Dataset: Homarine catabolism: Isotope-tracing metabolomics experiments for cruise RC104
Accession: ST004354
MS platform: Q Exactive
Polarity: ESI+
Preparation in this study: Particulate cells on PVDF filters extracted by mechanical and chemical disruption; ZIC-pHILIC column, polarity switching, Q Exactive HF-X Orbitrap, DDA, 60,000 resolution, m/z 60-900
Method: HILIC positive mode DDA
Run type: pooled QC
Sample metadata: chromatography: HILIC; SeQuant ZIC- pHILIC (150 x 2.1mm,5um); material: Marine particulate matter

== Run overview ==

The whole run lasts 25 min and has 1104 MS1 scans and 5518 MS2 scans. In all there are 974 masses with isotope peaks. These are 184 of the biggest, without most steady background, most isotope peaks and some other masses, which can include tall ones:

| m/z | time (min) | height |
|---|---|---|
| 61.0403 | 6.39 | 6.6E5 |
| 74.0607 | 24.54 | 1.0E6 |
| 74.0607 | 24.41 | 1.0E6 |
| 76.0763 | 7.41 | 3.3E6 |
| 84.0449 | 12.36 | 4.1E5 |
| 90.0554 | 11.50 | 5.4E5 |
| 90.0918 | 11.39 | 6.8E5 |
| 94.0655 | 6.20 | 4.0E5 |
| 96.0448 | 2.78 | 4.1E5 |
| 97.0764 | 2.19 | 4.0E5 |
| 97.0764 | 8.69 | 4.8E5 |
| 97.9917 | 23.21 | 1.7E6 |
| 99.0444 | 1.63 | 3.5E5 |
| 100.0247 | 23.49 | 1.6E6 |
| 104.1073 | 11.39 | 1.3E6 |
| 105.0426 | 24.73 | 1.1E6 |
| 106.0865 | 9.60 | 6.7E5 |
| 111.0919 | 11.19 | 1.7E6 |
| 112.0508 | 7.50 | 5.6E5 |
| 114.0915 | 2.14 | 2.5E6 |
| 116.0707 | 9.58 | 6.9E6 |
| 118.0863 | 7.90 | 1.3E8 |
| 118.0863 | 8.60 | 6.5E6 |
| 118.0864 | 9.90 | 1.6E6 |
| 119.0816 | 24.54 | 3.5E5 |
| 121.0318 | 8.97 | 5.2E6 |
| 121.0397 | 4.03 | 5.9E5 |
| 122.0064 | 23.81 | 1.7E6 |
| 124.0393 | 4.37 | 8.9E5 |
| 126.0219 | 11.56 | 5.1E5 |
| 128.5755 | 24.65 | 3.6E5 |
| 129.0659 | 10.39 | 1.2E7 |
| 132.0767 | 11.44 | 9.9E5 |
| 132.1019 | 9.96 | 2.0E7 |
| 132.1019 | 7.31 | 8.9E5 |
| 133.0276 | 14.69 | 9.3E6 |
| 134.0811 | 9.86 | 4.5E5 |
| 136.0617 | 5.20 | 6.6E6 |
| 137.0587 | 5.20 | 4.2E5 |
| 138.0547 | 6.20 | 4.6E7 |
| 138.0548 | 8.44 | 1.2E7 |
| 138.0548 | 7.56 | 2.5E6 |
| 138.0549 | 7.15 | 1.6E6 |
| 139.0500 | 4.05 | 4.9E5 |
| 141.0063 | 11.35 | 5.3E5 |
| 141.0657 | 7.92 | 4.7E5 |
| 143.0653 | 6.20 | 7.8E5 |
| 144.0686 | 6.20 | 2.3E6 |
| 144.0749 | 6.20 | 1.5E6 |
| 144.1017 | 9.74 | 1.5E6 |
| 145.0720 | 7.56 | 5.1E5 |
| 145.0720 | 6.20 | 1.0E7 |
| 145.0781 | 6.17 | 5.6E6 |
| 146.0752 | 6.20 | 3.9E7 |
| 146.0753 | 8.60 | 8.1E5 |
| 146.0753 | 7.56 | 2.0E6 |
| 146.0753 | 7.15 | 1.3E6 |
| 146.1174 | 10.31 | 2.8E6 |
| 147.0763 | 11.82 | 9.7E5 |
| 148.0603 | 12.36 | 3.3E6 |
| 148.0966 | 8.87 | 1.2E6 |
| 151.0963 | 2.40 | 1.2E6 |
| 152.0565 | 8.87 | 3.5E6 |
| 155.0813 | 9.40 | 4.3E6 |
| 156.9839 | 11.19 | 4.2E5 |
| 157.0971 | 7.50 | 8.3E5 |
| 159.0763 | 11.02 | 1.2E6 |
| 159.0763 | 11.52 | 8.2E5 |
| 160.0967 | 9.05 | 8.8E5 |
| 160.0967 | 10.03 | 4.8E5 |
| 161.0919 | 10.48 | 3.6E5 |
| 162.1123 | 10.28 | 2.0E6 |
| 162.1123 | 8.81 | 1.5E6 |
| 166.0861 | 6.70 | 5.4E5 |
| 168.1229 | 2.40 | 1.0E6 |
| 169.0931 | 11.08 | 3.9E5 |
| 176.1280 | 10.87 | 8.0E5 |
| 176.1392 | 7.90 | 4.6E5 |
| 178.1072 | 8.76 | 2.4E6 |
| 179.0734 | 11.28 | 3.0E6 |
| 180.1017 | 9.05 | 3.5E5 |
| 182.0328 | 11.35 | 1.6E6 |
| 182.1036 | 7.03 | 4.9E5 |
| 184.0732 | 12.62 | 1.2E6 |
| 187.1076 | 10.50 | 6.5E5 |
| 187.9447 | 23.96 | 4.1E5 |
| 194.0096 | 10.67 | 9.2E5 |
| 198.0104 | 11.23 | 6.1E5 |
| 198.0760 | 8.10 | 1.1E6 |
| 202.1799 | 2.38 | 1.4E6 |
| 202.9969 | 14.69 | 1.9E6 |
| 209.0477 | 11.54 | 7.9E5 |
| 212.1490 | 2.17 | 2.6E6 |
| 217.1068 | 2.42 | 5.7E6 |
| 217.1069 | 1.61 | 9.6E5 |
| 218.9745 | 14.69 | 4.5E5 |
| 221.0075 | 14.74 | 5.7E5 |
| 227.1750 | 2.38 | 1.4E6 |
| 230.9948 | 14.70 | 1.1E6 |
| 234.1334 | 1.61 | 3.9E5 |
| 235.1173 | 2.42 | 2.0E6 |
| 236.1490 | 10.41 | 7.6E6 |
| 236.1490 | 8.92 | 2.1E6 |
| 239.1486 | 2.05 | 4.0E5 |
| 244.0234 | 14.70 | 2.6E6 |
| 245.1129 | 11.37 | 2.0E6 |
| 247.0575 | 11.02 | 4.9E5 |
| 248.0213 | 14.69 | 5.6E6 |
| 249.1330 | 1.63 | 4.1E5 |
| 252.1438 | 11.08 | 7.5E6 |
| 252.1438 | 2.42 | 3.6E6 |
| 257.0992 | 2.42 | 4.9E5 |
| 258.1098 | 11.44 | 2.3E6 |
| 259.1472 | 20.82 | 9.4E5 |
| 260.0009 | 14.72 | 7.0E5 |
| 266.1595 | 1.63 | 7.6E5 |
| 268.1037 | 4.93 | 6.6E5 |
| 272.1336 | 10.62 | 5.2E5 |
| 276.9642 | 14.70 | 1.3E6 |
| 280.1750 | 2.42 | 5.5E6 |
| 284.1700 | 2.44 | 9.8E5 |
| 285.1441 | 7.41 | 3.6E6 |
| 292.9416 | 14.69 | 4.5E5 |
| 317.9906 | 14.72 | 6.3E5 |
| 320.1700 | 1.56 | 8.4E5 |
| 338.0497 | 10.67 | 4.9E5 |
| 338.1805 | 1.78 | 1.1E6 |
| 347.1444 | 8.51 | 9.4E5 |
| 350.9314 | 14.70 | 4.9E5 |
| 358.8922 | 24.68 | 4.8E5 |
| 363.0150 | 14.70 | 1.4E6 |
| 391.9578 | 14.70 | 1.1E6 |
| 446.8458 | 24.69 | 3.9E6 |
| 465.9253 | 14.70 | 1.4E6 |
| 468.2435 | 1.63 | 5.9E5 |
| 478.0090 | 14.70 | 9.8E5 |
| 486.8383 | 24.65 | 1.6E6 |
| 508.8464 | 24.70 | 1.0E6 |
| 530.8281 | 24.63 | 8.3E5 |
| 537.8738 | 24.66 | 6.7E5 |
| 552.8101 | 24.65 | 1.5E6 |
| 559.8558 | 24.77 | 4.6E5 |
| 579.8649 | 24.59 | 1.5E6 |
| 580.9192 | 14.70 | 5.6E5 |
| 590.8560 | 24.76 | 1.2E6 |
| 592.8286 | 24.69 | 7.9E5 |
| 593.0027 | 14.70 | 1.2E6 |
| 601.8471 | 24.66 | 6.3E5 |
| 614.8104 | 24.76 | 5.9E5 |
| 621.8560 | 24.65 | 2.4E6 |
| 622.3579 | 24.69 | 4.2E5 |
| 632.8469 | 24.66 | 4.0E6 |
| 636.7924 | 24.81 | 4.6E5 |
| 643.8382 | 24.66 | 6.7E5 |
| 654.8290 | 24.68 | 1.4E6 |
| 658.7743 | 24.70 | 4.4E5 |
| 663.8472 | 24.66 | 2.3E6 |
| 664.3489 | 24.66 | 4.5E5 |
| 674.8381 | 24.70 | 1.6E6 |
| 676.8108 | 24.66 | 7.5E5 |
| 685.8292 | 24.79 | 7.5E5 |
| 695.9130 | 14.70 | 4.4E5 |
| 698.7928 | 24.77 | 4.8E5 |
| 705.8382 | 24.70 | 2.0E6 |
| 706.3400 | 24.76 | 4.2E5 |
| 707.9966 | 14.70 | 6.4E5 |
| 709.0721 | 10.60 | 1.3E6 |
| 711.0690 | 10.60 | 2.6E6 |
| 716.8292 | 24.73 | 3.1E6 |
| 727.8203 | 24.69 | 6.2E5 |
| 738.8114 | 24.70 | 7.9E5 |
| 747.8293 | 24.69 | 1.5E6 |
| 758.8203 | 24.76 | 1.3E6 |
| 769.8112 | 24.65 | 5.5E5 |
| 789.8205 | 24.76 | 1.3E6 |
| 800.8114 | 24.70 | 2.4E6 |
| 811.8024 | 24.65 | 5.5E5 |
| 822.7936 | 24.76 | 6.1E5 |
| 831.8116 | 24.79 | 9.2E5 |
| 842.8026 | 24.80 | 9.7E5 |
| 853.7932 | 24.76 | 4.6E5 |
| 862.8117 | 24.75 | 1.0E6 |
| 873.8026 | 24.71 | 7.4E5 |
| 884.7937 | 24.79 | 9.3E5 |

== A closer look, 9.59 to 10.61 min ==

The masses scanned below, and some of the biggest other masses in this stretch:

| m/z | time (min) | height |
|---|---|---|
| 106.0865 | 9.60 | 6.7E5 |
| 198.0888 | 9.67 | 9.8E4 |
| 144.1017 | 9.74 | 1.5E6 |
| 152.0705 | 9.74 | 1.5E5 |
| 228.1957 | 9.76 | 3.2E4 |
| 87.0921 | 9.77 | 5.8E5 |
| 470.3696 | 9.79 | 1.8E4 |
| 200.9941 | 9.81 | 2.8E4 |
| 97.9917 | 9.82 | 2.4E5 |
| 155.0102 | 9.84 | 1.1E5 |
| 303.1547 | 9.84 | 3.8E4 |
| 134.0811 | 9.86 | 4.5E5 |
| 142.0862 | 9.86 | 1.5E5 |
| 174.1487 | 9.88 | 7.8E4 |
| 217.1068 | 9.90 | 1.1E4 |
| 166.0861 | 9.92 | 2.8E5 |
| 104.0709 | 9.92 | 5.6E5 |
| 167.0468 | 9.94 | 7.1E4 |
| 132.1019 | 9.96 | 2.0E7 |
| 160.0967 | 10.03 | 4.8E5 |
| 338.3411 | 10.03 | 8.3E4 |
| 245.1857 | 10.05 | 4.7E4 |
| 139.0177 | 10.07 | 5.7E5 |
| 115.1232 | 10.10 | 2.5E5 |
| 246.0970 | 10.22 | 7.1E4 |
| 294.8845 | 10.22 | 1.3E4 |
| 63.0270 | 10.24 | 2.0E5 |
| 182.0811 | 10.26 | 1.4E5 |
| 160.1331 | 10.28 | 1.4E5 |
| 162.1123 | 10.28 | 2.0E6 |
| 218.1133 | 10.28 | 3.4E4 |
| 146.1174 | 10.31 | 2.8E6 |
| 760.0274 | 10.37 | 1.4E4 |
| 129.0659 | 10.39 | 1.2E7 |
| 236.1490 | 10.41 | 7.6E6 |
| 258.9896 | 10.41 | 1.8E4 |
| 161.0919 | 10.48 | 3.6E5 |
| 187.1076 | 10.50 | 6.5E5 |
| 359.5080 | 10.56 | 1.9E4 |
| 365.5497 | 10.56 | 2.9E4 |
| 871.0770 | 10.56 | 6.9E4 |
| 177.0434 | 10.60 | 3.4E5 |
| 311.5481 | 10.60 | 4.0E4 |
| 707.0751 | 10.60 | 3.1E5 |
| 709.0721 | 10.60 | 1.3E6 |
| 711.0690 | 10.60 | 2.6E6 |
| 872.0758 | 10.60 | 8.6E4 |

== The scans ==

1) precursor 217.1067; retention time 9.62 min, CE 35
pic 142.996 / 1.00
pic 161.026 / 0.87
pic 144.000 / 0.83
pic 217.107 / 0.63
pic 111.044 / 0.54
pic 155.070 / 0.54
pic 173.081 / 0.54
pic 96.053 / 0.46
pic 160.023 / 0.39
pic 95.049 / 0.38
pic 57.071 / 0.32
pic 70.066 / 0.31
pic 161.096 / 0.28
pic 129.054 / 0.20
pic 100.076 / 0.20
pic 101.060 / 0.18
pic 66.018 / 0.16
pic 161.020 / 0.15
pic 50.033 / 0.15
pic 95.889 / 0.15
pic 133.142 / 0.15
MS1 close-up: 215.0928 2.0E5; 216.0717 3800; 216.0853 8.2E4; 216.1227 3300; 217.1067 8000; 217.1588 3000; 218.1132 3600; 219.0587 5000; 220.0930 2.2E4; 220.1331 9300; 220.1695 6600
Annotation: Low-mass fragments fit 155.070 C8H11O3+, 111.044 C6H7O2+, 101.060 C5H9O2+, 100.076 C5H10NO+, 95.049 C6H7O+, 70.066 C4H8N+.

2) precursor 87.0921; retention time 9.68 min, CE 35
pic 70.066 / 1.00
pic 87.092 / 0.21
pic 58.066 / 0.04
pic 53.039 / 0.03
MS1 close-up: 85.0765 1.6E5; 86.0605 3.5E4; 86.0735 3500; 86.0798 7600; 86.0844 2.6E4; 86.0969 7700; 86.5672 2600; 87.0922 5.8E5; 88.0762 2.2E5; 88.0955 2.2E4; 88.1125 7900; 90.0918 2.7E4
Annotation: Likely formula C4H10N2 ([M+H]+, ion C4H11N2+). Confidence 0.87.
Peak formulas, by exact mass: 87.092 = precursor | 70.066 = C4H8N+ (loss of NH3)

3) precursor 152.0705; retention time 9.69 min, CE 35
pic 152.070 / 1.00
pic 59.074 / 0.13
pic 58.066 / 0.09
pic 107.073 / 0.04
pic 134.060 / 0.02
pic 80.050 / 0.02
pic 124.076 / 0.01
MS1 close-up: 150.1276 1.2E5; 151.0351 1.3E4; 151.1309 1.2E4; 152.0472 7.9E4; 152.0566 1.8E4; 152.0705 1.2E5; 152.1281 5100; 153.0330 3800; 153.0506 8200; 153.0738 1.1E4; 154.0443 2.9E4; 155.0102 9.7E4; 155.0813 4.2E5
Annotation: Likely formula C8H9NO2 ([M+H]+, ion C8H10NO2+).

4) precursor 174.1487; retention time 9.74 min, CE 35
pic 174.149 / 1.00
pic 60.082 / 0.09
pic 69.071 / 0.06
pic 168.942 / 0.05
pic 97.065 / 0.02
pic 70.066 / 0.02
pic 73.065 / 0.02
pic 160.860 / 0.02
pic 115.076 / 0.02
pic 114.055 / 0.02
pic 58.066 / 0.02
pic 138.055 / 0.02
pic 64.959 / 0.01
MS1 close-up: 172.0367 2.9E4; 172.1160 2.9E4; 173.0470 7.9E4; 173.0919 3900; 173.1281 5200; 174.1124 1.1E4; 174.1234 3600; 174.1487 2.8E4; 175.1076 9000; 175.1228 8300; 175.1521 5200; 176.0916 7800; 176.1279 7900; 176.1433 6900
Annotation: Tentatively 5-carboxypentyl(trimethyl)azanium, C[N+](C)(C)CCCCCC(=O)O (C9H20NO2, [M]+). Confidence 0.66.
Peak formulas, by exact mass: 174.149 = precursor | 115.076 = C6H11O2+ (loss of C3H9N) | 97.065 = C6H9O+ | 73.065 = C4H9O+ | 70.066 = C4H8N+ | 69.071 = C5H9+ | 60.082 = C3H10N+ | 58.066 = C3H8N+
Structure candidates for C9H20NO2 [M]+, most likely first: 5-carboxypentyl(trimethyl)azanium, C[N+](C)(C)CCCCCC(=O)O 0.66 | other 0.34

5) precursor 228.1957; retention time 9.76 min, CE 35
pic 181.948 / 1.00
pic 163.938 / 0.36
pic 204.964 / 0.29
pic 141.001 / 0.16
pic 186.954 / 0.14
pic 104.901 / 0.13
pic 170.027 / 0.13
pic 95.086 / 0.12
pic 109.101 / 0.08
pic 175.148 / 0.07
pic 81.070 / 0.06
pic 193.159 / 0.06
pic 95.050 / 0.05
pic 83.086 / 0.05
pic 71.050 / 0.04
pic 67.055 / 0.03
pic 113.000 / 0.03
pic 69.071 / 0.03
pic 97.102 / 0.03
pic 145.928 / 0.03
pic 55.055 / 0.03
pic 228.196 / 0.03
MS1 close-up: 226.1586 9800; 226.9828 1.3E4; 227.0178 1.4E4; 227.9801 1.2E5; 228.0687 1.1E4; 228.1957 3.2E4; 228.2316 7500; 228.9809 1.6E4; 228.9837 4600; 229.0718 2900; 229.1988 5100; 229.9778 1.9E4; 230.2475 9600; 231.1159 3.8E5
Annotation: Best ion formula, uncertain: C13H26NO2+. Much of the strong signal is not assigned to this ion. The spectrum may be mixed.

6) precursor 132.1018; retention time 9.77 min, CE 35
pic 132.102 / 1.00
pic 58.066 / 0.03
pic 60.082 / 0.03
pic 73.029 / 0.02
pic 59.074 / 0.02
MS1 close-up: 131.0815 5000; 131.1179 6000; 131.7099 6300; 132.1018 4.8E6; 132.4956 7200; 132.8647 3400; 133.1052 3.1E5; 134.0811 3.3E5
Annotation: [M+H]+ of C6H13NO2; probably Beta-alanine betaine, C[N+](C)(C)CCC(=O)[O-] or a near isomer. Confidence 0.76.
Peak formulas, by exact mass: 132.102 = precursor | 73.029 = C3H5O2+ (loss of C3H9N) | 60.082 = C3H10N+ protonated trimethylamine | 58.066 = C3H8N+ dimethyliminium

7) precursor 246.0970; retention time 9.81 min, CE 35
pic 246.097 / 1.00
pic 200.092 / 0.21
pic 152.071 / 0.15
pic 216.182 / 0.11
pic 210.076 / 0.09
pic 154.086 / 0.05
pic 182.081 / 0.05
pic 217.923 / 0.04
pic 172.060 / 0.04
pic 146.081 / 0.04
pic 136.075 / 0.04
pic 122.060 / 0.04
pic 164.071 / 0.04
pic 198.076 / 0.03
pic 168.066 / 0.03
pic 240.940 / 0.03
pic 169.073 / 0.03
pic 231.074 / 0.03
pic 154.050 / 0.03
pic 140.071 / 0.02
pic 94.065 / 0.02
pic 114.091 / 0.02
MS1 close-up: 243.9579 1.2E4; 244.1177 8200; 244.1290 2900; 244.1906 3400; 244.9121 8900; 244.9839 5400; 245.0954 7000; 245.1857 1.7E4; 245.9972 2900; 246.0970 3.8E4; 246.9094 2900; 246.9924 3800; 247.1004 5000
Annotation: Tentatively Mycosporine glycine, COC1=C(NCC(=O)O)CC(O)(CO)CC1=O (C10H15NO6, [M+H]+). Confidence 0.51.
Peak formulas, by exact mass: 246.097 = precursor | 231.074 = C9H13NO6+• | 210.076 = C10H12NO4+ (loss of 2 H2O) | 200.092 = C9H14NO4+ (loss of CH2O2) | 198.076 = C9H12NO4+ (loss of CH4O2) | 182.081 = C9H12NO3+ (loss of CH2O2 + H2O) | 172.060 = C7H10NO4+ (loss of C3H6O2) | 169.073 = C8H11NO3+• | 168.066 = C8H10NO3+ (loss of C2H6O3) | 164.071 = C9H10NO2+ | 154.086 = C8H12NO2+ (loss of C2H4O4) | 154.050 = C7H8NO3+ (loss of C3H8O3) | 152.071 = C8H10NO2+ (loss of C2H6O4) | 146.081 = C6H12NO3+ | 140.071 = C7H10NO2+ | 136.075 = C8H10NO+ | 122.060 = C7H8NO+ | 114.091 = C6H12NO+ | 94.065 = C6H8N+
Structure candidates for C10H15NO6 [M+H]+, most likely first: Mycosporine glycine, COC1=C(NCC(=O)O)CC(O)(CO)CC1=O 0.51 | other 0.49

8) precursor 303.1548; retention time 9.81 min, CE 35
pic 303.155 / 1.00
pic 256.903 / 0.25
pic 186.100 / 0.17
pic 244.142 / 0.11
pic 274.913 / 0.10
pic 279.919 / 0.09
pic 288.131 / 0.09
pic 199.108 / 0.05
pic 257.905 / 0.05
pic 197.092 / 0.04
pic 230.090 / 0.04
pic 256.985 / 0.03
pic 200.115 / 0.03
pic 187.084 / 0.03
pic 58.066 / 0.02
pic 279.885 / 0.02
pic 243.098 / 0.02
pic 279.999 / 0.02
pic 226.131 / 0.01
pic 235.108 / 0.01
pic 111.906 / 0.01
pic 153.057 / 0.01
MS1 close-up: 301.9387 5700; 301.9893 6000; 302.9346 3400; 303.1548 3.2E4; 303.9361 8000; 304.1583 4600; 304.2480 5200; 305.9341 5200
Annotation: Composition C13H23N2O6+; not identified further. A better scan would help confirm this.

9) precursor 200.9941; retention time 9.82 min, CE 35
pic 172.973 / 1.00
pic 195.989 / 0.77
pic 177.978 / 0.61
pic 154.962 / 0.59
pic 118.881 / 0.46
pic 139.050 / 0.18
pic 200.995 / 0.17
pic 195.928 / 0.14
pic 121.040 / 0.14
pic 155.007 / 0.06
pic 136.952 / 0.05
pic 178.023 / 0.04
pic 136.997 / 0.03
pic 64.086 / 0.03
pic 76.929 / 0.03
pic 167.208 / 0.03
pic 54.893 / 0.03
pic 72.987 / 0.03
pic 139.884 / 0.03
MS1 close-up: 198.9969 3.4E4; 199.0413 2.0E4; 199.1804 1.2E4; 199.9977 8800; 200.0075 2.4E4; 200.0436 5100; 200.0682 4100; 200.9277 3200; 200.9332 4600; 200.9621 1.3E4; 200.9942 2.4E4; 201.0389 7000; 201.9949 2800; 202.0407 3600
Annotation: Reads as inorganic or metal-containing ion. Confidence 0.80. The spectrum may be mixed.

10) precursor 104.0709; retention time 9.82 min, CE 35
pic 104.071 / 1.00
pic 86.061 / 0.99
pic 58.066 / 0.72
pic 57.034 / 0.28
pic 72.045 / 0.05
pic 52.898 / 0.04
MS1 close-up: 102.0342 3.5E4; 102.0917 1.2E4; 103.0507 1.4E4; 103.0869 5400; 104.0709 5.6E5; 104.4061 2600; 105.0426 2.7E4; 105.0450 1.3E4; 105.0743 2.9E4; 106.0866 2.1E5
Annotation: Likely 3-aminoisobutanoic acid, CC(CN)C(=O)O (C4H9NO2, [M+H]+). Confidence 0.79.
Peak formulas, by exact mass: 104.071 = precursor | 86.061 = C4H8NO+ (loss of H2O) | 72.045 = C3H6NO+ (loss of CH4O) | 58.066 = C3H8N+ (loss of CH2O2) | 57.034 = C3H5O+ (loss of CH5NO)
Structure candidates for C4H9NO2 [M+H]+, most likely first: 3-aminoisobutanoic acid, CC(CN)C(=O)O 0.79 | other 0.21

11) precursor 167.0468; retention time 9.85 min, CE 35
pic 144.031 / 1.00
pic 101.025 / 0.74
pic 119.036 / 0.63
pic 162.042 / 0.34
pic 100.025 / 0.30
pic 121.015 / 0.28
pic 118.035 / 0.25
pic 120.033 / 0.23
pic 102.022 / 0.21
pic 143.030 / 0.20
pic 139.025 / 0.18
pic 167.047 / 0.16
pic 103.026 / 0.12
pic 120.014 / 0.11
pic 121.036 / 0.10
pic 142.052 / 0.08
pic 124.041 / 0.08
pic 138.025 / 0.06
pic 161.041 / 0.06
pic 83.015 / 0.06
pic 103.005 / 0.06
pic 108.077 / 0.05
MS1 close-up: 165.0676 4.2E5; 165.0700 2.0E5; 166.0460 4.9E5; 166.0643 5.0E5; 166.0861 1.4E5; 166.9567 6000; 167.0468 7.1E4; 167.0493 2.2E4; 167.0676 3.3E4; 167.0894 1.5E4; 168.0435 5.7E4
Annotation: Best ion formula, uncertain: C7H12KO2+. Another ion of the same compound would help confirm this. Much of the strong signal is not assigned to this ion. The spectrum may be mixed.

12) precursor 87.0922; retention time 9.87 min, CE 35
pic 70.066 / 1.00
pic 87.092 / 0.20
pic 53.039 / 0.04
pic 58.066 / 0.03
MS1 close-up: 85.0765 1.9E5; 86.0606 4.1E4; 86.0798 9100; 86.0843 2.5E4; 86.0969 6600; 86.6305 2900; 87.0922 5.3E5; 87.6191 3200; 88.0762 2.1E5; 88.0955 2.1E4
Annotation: Likely formula C4H10N2 ([M+H]+, ion C4H11N2+). Confidence 0.85.
Peak formulas, by exact mass: 87.092 = precursor | 70.066 = C4H8N+ (loss of NH3)
Structure candidates for C4H10N2 [M+H]+, most likely first: 2-methylprop-1-ene-1,1-diamine, CC(C)=C(N)N 0.11 | 1-imino-2-methylpropan-2-amine, CC(C)(N)C=N 0.04 | but-3-ene-1,1-diamine, C=CCC(N)N 0.04 | 2-(methylideneamino)propan-2-amine, C=NC(C)(C)N 0.04 | pyrrolidin-3-amine, NC1CCNC1 0.03 | other 0.74

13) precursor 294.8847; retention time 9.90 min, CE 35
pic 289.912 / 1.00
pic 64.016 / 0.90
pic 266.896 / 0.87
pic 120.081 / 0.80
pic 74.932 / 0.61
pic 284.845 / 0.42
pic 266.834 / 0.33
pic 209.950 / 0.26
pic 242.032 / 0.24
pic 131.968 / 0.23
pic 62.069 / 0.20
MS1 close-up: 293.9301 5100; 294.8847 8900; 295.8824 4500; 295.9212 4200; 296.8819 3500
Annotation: Reads as inorganic or metal-containing ion. Confidence 0.80.

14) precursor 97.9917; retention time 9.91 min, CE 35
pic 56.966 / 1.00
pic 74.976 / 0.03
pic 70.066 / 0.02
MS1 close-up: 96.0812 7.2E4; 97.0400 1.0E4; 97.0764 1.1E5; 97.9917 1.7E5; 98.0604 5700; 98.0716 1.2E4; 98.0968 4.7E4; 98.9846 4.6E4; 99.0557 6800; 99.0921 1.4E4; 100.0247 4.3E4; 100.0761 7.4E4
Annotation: Reads as inorganic or metal-containing ion. Confidence 0.80.

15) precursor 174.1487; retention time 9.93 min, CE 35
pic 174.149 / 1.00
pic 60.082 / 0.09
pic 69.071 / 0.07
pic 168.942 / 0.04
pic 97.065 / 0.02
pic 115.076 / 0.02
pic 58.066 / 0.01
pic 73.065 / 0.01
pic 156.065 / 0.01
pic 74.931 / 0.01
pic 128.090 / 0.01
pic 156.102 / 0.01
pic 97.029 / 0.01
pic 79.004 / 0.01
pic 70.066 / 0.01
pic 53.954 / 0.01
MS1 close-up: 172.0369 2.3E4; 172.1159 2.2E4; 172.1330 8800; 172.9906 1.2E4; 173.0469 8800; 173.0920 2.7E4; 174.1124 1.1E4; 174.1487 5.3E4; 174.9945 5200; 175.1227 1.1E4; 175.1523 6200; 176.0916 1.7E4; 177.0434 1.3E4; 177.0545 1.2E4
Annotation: Tentatively 5-carboxypentyl(trimethyl)azanium, C[N+](C)(C)CCCCCC(=O)O (C9H20NO2, [M]+). Confidence 0.66.
Peak formulas, by exact mass: 174.149 = precursor | 115.076 = C6H11O2+ (loss of C3H9N) | 97.065 = C6H9O+ | 73.065 = C4H9O+ | 70.066 = C4H8N+ | 69.071 = C5H9+ | 60.082 = C3H10N+ | 58.066 = C3H8N+
Structure candidates for C9H20NO2 [M]+, most likely first: 5-carboxypentyl(trimethyl)azanium, C[N+](C)(C)CCCCCC(=O)O 0.66 | other 0.34

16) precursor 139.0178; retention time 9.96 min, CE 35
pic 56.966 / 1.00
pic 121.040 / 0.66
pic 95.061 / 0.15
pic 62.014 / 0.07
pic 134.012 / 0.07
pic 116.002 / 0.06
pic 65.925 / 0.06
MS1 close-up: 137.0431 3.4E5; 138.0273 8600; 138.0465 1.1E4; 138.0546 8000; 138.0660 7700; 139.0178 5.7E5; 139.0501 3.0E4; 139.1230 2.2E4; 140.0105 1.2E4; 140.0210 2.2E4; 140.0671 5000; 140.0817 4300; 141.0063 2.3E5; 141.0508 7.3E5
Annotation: Probably not a sample metabolite as such: calcium adduct ion, CaC4H7N2O+. A better scan would help confirm this. Confidence 0.90.

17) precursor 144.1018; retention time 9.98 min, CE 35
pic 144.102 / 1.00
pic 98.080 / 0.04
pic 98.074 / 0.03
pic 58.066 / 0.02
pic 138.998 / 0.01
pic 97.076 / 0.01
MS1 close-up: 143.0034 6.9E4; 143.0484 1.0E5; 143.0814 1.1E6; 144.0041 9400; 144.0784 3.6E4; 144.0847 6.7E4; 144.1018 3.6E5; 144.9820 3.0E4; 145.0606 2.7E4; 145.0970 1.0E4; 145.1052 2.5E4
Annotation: Composition C7H14NO2+; not identified further.

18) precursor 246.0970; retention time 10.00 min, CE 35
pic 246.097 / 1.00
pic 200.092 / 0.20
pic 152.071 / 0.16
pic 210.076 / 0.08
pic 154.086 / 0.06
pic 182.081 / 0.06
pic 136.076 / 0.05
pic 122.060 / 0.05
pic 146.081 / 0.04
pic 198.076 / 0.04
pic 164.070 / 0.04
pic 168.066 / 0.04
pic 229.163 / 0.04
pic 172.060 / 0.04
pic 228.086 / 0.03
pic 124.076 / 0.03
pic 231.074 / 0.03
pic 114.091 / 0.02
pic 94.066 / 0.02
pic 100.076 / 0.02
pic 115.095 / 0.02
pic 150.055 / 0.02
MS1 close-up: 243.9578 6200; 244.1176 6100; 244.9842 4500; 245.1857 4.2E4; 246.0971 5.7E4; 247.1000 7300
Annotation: Tentatively Mycosporine glycine, COC1=C(NCC(=O)O)CC(O)(CO)CC1=O (C10H15NO6, [M+H]+). Confidence 0.53. Class: Carboxylic acids and derivatives.
Peak formulas, by exact mass: 246.097 = precursor | 231.074 = C9H13NO6+• | 228.086 = C10H14NO5+ (loss of H2O) | 210.076 = C10H12NO4+ (loss of 2 H2O) | 200.092 = C9H14NO4+ (loss of CH2O2) | 198.076 = C9H12NO4+ (loss of CH4O2) | 182.081 = C9H12NO3+ (loss of CH2O2 + H2O) | 172.060 = C7H10NO4+ (loss of C3H6O2) | 168.066 = C8H10NO3+ (loss of C2H6O3) | 164.070 = C9H10NO2+ | 154.086 = C8H12NO2+ (loss of C2H4O4) | 152.071 = C8H10NO2+ (loss of C2H6O4) | 150.055 = C8H8NO2+ | 146.081 = C6H12NO3+ | 136.076 = C8H10NO+ | 124.076 = C7H10NO+ | 122.060 = C7H8NO+ | 114.091 = C6H12NO+ | 100.076 = C5H10NO+ | 94.066 = C6H8N+
Structure candidates for C10H15NO6 [M+H]+, most likely first: Mycosporine glycine, COC1=C(NCC(=O)O)CC(O)(CO)CC1=O 0.53 | other 0.47

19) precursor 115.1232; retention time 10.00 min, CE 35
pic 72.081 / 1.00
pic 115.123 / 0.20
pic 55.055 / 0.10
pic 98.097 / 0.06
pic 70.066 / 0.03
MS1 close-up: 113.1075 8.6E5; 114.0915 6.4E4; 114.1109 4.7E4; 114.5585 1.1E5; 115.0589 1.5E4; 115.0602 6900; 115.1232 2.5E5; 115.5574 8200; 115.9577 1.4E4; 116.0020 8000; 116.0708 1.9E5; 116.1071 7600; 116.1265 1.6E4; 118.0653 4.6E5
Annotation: Likely formula C6H14N2 ([M+H]+, ion C6H15N2+). Confidence 0.74.
Peak formulas, by exact mass: 115.123 = precursor | 98.097 = C6H12N+ (loss of NH3) | 72.081 = C4H10N+ (loss of C2H5N) | 55.055 = C4H7+ (loss of C2H8N2)
Structure candidates for C6H14N2 [M+H]+, most likely first: 2,4,5-trimethylimidazolidine, CC1NC(C)C(C)N1 0.05 | 2-methyl-1,3-diazepane, CC1NCCCCN1 0.04 | N'-ethenylbutane-1,4-diamine, C=CNCCCCN 0.04 | 2-(aziridin-1-yl)-2-methylpropan-1-amine, CC(C)(CN)N1CC1 0.03 | other 0.84

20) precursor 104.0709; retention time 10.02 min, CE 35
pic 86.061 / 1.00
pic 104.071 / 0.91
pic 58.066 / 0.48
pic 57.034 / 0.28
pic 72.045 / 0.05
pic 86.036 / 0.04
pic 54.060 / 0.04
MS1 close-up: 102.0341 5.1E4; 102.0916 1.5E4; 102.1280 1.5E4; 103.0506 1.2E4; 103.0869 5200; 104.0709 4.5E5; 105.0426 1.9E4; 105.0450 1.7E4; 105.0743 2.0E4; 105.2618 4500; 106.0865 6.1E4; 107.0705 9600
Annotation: Likely 3-aminoisobutanoic acid, CC(CN)C(=O)O (C4H9NO2, [M+H]+). Confidence 0.80.
Peak formulas, by exact mass: 104.071 = precursor | 86.061 = C4H8NO+ (loss of H2O) | 72.045 = C3H6NO+ (loss of CH4O) | 58.066 = C3H8N+ (loss of CH2O2) | 57.034 = C3H5O+ (loss of CH5NO)
Structure candidates for C4H9NO2 [M+H]+, most likely first: 3-aminoisobutanoic acid, CC(CN)C(=O)O 0.80 | other 0.20

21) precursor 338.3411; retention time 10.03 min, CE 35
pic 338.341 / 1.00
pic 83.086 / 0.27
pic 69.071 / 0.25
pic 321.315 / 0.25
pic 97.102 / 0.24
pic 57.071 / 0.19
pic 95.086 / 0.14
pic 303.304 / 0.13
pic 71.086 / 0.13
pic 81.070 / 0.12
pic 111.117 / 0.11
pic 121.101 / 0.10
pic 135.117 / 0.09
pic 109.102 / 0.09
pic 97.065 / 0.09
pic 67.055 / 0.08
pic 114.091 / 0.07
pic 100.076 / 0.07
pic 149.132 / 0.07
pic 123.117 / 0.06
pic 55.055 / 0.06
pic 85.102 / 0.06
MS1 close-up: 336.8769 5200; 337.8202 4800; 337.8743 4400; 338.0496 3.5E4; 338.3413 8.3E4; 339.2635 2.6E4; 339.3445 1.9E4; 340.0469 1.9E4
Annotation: Likely formula C22H43NO ([M+H]+, ion C22H44NO+). Confidence 0.94. Class: Fatty Acyls.
Peak formulas, by exact mass: 338.341 = precursor | 149.132 = C11H17+ | 135.117 = C10H15+ | 123.117 = C9H15+ | 121.101 = C9H13+ | 114.091 = C6H12NO+ | 111.117 = C8H15+ | 109.102 = C8H13+ | 100.076 = C5H10NO+ | 97.102 = C7H13+ | 97.065 = C6H9O+ | 95.086 = C7H11+ | 85.102 = C6H13+ | 83.086 = C6H11+ | 81.070 = C6H9+ | 71.086 = C5H11+ | 69.071 = C5H9+ | 67.055 = C5H7+ | 57.071 = C4H9+ | 55.055 = C4H7+

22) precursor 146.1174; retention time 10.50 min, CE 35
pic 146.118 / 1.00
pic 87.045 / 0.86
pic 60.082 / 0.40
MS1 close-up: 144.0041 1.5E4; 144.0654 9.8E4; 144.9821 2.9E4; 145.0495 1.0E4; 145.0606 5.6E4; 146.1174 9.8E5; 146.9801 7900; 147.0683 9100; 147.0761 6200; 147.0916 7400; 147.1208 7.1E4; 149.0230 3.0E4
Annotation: Composition C7H16NO2+; not identified further. Confidence 1.00.
Peak formulas, by exact mass: 146.118 = precursor | 87.045 = C4H7O2+ (loss of C3H9N) | 60.082 = C3H10N+ (loss of C4H6O2)
Structure candidates for C7H16NO2 [M]+, most likely first: Deoxycarnitine, C[N+](C)(C)CCCC(=O)O 0.41 | Acetylcholine, CC(=O)OCC[N+](C)(C)C 0.32 | other 0.27

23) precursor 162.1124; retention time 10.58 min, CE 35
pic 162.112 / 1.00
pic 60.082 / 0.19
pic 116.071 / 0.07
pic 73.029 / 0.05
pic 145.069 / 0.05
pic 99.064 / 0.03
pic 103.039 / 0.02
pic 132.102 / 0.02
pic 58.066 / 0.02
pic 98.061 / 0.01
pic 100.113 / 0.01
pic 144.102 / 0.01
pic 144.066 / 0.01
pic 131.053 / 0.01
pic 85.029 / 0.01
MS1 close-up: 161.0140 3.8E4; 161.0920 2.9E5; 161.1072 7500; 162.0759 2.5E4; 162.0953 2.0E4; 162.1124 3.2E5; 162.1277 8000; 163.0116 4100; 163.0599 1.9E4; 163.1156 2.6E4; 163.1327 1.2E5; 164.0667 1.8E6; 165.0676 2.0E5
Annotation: Composition C7H16NO3+; not identified further. Confidence 1.00. Class: Organonitrogen compounds.
Peak formulas, by exact mass: 162.112 = precursor | 132.102 = C6H14NO2+ (loss of CH2O) | 116.071 = C5H10NO2+ (loss of C2H6O) | 103.039 = C4H7O3+ (loss of C3H9N) | 100.113 = C6H14N+ (loss of CH2O3) | 98.061 = C5H8NO+ | 73.029 = C3H5O2+ (loss of C4H11NO) | 60.082 = C3H10N+ | 58.066 = C3H8N+

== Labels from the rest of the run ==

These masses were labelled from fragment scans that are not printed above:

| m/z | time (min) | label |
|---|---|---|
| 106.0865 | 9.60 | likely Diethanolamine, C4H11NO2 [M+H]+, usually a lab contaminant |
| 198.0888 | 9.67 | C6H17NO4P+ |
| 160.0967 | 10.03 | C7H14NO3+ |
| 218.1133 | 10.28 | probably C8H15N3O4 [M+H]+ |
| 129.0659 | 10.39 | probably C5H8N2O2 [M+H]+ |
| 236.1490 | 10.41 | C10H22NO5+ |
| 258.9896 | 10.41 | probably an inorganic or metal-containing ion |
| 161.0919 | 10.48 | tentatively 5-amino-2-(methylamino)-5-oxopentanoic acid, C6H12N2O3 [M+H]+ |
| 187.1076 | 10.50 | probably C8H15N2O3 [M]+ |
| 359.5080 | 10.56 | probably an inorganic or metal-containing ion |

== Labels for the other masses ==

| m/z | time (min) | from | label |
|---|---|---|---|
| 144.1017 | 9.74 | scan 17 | probably C7H14NO2+ |
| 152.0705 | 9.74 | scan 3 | probably C8H9NO2 [M+H]+ |
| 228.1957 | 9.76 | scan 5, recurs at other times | tentatively C13H26NO2+ (the spectrum may be mixed) (perhaps background, or a peak's tail) |
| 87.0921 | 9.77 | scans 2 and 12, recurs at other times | probably C4H10N2 [M+H]+ (perhaps background, or a peak's tail) |
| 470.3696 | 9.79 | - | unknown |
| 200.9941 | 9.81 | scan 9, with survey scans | probably an isotope peak of 198.9968 |
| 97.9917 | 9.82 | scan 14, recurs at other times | probably an inorganic or metal-containing ion (perhaps background, or a peak's tail) |
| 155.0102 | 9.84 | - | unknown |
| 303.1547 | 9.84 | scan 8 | probably C13H23N2O6+ |
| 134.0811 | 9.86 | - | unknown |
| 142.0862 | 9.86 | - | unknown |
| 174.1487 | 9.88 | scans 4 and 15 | tentatively 5-carboxypentyl(trimethyl)azanium, C9H20NO2 [M]+ |
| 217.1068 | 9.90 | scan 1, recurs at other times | unknown (perhaps background, or a peak's tail) |
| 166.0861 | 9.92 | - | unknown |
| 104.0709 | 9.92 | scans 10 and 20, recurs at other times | likely 3-aminoisobutanoic acid, C4H9NO2 [M+H]+ (perhaps background, or a peak's tail) |
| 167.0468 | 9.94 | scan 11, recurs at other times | tentatively C7H12KO2+ (the spectrum may be mixed) (perhaps background, or a peak's tail) |
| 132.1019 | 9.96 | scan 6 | likely Beta-alanine betaine or an isomer, C6H13NO2 [M+H]+ |
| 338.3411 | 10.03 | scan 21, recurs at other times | probably C22H43NO [M+H]+ (perhaps background, or a peak's tail) |
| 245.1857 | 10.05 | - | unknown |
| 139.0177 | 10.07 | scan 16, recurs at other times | probably a calcium adduct ion (perhaps background, or a peak's tail) |
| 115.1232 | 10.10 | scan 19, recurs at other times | probably C6H14N2 [M+H]+ (perhaps background, or a peak's tail) |
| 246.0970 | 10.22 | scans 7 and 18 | tentatively Mycosporine glycine, C10H15NO6 [M+H]+ |
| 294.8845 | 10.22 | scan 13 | probably an inorganic or metal-containing ion |
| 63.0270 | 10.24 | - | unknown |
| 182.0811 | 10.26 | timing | probably an in-source fragment of the molecule that gives 246.0970 (tentatively Mycosporine glycine) |
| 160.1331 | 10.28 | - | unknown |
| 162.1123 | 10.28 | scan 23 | C7H16NO3+ |
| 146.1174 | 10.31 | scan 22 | C7H16NO2+ |
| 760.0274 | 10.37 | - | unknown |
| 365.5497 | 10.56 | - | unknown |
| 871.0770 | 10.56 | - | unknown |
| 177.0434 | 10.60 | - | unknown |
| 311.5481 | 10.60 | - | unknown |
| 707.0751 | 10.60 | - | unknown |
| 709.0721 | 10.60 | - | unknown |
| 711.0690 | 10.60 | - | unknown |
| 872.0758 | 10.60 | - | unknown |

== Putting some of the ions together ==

- At 10.22 min, 2 masses probably come from one molecule, tentatively Mycosporine glycine (C10H15NO6): 246.0970 [M+H]+ and 182.0811 fragment.